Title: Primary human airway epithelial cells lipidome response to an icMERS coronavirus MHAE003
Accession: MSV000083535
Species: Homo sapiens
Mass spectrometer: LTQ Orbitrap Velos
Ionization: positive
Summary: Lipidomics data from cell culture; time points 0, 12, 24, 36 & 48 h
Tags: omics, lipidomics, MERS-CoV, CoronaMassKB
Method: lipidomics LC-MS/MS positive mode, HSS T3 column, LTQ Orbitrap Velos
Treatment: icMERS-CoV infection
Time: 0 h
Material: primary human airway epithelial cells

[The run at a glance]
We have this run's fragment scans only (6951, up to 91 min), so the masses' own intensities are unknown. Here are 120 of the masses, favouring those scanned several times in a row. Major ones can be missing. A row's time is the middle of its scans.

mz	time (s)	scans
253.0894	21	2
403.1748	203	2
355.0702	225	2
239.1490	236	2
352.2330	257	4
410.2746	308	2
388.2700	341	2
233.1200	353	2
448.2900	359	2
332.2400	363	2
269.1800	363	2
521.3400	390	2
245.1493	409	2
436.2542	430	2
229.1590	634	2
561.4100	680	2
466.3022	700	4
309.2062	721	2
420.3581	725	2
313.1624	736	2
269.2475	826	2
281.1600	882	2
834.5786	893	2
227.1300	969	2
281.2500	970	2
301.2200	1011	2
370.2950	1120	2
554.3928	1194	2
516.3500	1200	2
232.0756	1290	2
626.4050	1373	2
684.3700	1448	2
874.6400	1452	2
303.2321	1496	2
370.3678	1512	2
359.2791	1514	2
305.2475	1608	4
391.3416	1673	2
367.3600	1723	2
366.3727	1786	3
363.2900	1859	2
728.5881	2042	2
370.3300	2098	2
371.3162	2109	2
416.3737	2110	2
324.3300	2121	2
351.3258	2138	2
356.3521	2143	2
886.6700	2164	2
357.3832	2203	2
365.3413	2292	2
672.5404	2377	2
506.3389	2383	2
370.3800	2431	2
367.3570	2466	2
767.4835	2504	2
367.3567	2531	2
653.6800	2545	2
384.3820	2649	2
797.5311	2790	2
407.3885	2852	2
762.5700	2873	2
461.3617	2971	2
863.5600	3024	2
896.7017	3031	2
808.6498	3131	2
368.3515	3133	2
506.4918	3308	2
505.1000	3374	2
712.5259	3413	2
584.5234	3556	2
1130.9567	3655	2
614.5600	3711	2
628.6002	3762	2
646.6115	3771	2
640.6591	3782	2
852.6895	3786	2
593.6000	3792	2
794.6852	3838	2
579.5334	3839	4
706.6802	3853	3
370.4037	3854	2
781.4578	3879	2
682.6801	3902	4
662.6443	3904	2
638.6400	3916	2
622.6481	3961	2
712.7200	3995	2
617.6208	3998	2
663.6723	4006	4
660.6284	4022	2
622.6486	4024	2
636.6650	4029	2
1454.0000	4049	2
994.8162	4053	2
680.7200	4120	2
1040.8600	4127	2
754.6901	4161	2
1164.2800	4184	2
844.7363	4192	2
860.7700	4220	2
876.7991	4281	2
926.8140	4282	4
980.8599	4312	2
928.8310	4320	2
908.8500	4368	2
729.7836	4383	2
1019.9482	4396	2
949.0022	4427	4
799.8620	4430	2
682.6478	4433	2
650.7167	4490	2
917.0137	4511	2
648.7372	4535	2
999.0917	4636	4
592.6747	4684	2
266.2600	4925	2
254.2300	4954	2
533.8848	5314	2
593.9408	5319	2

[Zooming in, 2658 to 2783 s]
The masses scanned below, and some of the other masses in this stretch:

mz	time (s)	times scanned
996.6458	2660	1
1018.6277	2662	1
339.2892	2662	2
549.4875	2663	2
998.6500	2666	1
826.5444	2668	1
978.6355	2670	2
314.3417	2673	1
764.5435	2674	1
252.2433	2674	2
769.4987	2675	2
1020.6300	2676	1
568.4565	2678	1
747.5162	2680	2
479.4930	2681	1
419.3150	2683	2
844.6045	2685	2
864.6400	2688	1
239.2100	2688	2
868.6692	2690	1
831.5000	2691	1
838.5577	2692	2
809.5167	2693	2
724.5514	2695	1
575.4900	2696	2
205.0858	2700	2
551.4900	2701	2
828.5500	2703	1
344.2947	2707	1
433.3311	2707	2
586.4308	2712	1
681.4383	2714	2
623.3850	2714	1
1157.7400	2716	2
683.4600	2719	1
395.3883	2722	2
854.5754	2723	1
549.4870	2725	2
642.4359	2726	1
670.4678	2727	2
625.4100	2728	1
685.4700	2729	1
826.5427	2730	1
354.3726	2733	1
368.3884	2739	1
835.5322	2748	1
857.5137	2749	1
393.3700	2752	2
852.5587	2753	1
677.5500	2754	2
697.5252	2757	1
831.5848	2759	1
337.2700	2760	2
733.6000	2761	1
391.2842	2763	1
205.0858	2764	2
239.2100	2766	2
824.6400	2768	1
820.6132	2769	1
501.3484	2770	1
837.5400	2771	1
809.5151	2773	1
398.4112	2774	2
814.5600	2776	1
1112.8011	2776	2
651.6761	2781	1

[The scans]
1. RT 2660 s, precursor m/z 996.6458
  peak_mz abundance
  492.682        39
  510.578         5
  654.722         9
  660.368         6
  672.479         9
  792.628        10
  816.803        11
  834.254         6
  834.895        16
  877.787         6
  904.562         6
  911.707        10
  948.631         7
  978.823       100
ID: Tentative composition C50H94NO18+. This ion alone may not settle the call. Much of the strong signal is not assigned to this ion.

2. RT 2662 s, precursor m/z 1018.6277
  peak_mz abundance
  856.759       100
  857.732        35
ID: Tentative composition C50H93NNaO18+. This scan alone may not settle the call.

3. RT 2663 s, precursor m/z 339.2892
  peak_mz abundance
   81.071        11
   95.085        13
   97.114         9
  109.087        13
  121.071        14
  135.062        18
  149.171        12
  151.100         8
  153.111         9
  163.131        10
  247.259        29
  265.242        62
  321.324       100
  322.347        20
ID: Composition C21H39O3+; not identified further. This scan alone may not settle the call. Much of the strong signal is not assigned to this ion.

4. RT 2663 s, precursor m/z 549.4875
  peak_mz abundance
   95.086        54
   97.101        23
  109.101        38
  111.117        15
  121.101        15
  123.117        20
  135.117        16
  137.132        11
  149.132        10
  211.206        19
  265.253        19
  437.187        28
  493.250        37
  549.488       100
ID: Tentative composition C35H65O4+.
Assigned peaks: m/z 95.086 C7H11+; m/z 97.101 C7H13+; m/z 109.101 C8H13+; m/z 111.117 C8H15+; m/z 121.101 C9H13+; m/z 123.117 C9H15+; m/z 135.117 C10H15+; m/z 137.132 C10H17+; m/z 149.132 C11H17+; m/z 211.206 C14H27O+; m/z 265.253 C18H33O+; m/z 549.488 C35H65O4+ precursor

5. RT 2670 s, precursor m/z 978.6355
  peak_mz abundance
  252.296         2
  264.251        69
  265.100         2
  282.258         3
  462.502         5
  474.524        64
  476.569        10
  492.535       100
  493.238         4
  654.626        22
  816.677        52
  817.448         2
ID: Composition C50H92NO17+; not identified further. This scan alone may not settle the call. Much of the strong signal is not assigned to this ion.

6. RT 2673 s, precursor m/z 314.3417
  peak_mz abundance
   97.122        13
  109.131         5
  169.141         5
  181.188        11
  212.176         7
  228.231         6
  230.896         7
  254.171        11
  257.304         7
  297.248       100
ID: Tentative composition C20H44NO+.

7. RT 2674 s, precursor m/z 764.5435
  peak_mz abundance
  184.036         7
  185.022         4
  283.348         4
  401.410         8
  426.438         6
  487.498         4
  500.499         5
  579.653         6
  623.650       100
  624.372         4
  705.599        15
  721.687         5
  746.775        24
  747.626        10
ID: Tentative composition C40H79NO10P+. Much of the strong signal is not assigned to this ion.

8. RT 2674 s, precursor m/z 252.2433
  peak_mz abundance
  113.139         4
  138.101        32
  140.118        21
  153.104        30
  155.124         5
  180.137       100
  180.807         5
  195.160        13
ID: Composition C15H30N3+; not identified further. This scan alone may not settle the call. Much of the strong signal is not assigned to this ion.

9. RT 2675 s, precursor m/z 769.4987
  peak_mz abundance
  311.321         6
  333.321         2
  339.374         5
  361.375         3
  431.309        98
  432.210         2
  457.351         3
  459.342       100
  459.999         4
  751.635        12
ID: Tentative composition C40H75NaO10P+. This ion alone may not settle the call.

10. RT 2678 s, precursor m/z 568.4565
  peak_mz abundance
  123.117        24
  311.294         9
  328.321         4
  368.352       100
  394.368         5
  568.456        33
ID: Likely formula C33H61NO6 ([M+H]+, ion C33H62NO6+).
Assigned peaks: m/z 123.117 C9H15+; m/z 311.294 C20H39O2+; m/z 368.352 C23H46NO2+; m/z 394.368 C25H48NO2+ (loss of C8H14O4); m/z 568.456 C33H62NO6+ precursor
Candidates for C33H61NO6 [M+H]+, with the chance of each: 0.21 CCCCCCCCCCCCCCCCCC(=O)OCCN1C(C)(C)CC(OC(=O)CCC(=O)O)CC1(C)C (in silico); 0.79 not listed

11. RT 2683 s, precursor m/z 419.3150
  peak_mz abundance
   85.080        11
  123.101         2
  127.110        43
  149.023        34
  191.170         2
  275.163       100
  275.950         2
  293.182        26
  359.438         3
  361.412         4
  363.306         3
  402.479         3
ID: Likely formula C26H42O4 ([M+H]+, ion C26H43O4+).
Assigned peaks: m/z 149.023 C8H5O3+; m/z 275.163 C17H23O3+ (loss of C9H20O)
Candidates for C26H42O4 [M+H]+, with the chance of each: 0.14 Diisononyl phthalate, CC(C)CCCCCCOC(=O)c1ccccc1C(=O)OCCCCCCC(C)C; 0.08 Dinonyl phthalate, CCCCCCCCCOC(=O)c1ccccc1C(=O)OCCCCCCCCC; 0.06 Bis(3,5,5-trimethylhexyl) phthalate, CC(CCOC(=O)c1ccccc1C(=O)OCCC(C)CC(C)(C)C)CC(C)(C)C; 0.05 dinonan-3-yl benzene-1,2-dicarboxylate, CCCCCCC(CC)OC(=O)c1ccccc1C(=O)OC(CC)CCCCCC; 0.04 bis(4,5-dimethylheptyl) benzene-1,2-dicarboxylate, CCC(C)C(C)CCCOC(=O)c1ccccc1C(=O)OCCCC(C)C(C)CC; 0.63 not listed

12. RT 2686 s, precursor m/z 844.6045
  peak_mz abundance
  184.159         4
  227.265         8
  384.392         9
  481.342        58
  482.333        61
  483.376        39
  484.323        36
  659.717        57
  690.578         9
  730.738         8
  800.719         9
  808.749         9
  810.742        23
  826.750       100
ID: Tentative composition C46H87NO10P+. This scan alone may not settle the call.

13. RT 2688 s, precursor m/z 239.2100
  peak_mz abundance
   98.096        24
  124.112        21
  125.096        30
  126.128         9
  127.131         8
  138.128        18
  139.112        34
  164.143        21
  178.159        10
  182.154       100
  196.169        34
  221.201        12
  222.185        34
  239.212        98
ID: Likely formula C14H26N2O ([M+H]+, ion C14H27N2O+).
Assigned peaks: m/z 98.096 C6H12N+ (loss of C8H15NO); m/z 124.112 C8H14N+ (loss of C6H13NO); m/z 125.096 C8H13O+ (loss of C6H14N2); m/z 126.128 C8H16N+ (loss of C6H11NO); m/z 138.128 C9H16N+ (loss of C5H11NO); m/z 139.112 C9H15O+ (loss of C5H12N2); m/z 164.143 C11H18N+ (loss of C3H9NO); m/z 178.159 C12H20N+ (loss of C2H7NO); m/z 182.154 C11H20NO+ (loss of C3H7N); m/z 196.169 C12H22NO+ (loss of C2H5N); m/z 221.201 C14H25N2+ (loss of H2O); m/z 222.185 C14H24NO+ (loss of NH3); m/z 239.212 C14H27N2O+ precursor

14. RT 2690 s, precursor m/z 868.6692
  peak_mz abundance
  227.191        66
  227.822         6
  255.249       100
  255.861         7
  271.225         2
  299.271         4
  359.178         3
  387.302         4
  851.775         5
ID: Tentative composition C46H94NO13+. This scan alone may not settle the call. Much of the strong signal is not assigned to this ion.

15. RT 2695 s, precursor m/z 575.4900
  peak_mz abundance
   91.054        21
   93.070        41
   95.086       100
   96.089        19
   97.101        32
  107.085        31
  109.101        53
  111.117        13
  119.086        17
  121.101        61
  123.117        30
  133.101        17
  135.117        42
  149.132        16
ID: Low-mass fragments fit 149.132 C11H17+, 135.117 C10H15+, 133.101 C10H13+, 123.117 C9H15+, 121.101 C9H13+, 119.086 C9H11+, 111.117 C8H15+, 109.101 C8H13+, 107.085 C8H11+, 97.101 C7H13+, 95.086 C7H11+, 93.070 C7H9+, 91.054 C7H7+. Often a marker: 91.054 (benzyl or tropylium); isomers are possible.

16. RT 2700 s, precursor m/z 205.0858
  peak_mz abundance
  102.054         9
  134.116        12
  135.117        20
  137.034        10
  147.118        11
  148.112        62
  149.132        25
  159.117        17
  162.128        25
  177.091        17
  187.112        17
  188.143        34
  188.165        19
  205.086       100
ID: Tentative composition C12H13O3+. This scan alone may not settle the call.

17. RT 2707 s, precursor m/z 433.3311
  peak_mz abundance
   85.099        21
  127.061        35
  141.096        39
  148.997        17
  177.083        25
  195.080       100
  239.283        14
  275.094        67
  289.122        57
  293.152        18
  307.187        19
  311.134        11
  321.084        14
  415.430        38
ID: Tentative composition C27H45O4+. Much of the strong signal is not assigned to this ion.

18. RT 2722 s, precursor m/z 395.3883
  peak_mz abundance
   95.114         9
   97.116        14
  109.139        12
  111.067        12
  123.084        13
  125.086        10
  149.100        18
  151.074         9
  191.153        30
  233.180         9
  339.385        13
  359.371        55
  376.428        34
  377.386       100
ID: Composition C26H51O2+; not identified further. This scan alone may not settle the call. Much of the strong signal is not assigned to this ion.

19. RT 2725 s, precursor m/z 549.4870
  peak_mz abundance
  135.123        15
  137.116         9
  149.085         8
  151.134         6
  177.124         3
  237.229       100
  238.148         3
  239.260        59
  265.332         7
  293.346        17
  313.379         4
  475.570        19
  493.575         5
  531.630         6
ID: Composition C35H65O4+; not identified further. This scan alone may not settle the call. Much of the strong signal is not assigned to this ion.

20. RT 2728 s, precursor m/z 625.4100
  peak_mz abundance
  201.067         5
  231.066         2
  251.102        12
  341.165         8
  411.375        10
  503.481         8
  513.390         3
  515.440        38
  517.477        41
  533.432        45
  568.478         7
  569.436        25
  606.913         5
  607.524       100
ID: Composition C38H57O7+; not identified further. This ion alone may not settle the call. Much of the strong signal is not assigned to this ion.

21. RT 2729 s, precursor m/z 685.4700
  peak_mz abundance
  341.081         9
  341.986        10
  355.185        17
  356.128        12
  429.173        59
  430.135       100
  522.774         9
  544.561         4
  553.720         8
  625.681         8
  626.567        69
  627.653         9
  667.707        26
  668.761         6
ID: Likely siloxane background ion. This scan alone may not settle the call.

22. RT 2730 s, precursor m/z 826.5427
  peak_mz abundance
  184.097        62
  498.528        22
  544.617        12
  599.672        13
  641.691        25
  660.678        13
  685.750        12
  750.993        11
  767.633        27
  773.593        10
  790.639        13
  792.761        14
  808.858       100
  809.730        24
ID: Tentative composition C41H81NO13P+. Much of the strong signal is not assigned to this ion.

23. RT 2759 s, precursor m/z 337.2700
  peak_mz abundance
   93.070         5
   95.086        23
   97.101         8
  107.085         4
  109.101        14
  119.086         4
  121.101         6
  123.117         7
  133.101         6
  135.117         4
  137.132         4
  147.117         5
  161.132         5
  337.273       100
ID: Low-mass fragments fit 137.132 C10H17+, 135.117 C10H15+, 133.101 C10H13+, 123.117 C9H15+, 121.101 C9H13+, 119.086 C9H11+, 109.101 C8H13+, 107.085 C8H11+, 97.101 C7H13+, 95.086 C7H11+, 93.070 C7H9+.

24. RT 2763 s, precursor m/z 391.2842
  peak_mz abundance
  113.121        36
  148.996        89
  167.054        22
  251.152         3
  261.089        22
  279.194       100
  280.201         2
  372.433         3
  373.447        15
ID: Tentative composition C24H39O4+. Much of the strong signal is not assigned to this ion.

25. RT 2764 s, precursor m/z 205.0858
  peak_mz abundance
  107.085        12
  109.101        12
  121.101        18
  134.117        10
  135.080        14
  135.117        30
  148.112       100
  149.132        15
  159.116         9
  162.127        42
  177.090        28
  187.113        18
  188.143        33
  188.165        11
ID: Tentative composition C12H13O3+. This scan alone may not settle the call.

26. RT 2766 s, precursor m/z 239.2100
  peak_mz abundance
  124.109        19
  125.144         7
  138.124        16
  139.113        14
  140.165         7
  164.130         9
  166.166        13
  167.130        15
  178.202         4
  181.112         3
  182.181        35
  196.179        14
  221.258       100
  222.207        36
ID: Composition C14H27N2O+; not identified further. This scan alone may not settle the call. Much of the strong signal is not assigned to this ion.

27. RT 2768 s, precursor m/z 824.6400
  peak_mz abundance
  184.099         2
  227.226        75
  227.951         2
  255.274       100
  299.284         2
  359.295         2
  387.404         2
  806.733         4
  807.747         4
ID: Tentative composition C44H90NO12+. This scan alone may not settle the call. Much of the strong signal is not assigned to this ion.

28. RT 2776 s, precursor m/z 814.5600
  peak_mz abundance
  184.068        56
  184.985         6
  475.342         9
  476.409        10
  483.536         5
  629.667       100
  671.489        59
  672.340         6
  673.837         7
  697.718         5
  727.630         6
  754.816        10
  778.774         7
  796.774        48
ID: Tentative composition C44H81NO10P+.

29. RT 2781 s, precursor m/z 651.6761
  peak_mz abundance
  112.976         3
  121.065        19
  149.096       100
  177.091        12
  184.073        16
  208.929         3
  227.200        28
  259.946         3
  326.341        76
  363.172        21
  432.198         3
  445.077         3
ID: Tentative composition C42H87N2O2+.
Assigned peaks: m/z 121.065 C8H9O+; m/z 149.096 C10H13O+; m/z 227.200 C14H27O2+; m/z 326.341 C21H44NO+

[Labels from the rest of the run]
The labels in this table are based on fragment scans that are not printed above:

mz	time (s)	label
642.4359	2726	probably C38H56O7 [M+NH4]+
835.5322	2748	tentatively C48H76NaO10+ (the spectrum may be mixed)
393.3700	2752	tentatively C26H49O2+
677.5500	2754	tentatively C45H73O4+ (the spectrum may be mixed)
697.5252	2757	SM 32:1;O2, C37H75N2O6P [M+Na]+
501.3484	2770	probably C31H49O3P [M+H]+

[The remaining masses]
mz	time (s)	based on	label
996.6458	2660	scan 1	tentatively C50H94NO18+ (the spectrum may be mixed)
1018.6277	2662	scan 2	tentatively C50H93NNaO18+
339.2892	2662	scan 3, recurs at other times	probably C21H39O3+ (the spectrum may be mixed) (perhaps background, or a peak's tail)
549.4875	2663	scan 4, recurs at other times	tentatively C35H65O4+ (perhaps background, or a peak's tail)
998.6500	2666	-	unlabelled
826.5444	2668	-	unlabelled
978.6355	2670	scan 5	probably C50H92NO17+ (the spectrum may be mixed)
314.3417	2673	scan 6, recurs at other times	tentatively C20H44NO+ (perhaps background, or a peak's tail)
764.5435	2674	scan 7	tentatively C40H79NO10P+ (the spectrum may be mixed)
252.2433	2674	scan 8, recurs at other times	probably C15H30N3+ (the spectrum may be mixed) (perhaps background, or a peak's tail)
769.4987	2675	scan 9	tentatively C40H75NaO10P+
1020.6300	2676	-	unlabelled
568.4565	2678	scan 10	probably C33H61NO6 [M+H]+
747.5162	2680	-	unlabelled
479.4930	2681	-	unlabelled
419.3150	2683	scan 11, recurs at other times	probably C26H42O4 [M+H]+ (perhaps background, or a peak's tail)
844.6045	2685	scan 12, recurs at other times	tentatively C46H87NO10P+ (perhaps background, or a peak's tail)
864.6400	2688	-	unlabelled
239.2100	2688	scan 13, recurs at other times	probably C14H26N2O [M+H]+ (perhaps background, or a peak's tail)
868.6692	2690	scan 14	tentatively C46H94NO13+ (the spectrum may be mixed)
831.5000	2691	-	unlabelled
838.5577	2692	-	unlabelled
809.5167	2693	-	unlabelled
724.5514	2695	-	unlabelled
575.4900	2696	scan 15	unlabelled
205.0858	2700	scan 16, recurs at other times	tentatively C12H13O3+ (perhaps background, or a peak's tail)
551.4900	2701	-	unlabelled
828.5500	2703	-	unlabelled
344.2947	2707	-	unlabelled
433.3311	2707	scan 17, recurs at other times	tentatively C27H45O4+ (the spectrum may be mixed) (perhaps background, or a peak's tail)
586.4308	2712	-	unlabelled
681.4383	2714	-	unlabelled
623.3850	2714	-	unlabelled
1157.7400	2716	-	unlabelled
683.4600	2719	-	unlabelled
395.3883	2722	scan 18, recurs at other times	probably C26H51O2+ (the spectrum may be mixed) (perhaps background, or a peak's tail)
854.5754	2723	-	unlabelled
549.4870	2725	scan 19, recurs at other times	probably C35H65O4+ (the spectrum may be mixed) (perhaps background, or a peak's tail)
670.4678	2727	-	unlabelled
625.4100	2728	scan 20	probably C38H57O7+ (the spectrum may be mixed)
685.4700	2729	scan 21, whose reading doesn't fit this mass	unlabelled
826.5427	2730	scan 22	tentatively C41H81NO13P+ (the spectrum may be mixed)
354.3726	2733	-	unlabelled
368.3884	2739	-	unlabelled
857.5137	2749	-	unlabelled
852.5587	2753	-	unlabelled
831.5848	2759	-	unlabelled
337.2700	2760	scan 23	unlabelled
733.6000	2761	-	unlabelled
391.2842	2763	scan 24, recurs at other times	tentatively C24H39O4+ (the spectrum may be mixed) (perhaps background, or a peak's tail)
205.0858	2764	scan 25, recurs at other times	tentatively C12H13O3+ (perhaps background, or a peak's tail)
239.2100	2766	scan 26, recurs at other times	probably C14H27N2O+ (the spectrum may be mixed) (perhaps background, or a peak's tail)
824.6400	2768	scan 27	tentatively C44H90NO12+ (the spectrum may be mixed)
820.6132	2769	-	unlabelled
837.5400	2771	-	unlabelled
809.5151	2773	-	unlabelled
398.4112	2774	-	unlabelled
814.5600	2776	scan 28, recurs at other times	tentatively C44H81NO10P+ (perhaps background, or a peak's tail)
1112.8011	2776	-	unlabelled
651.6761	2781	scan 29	tentatively C42H87N2O2+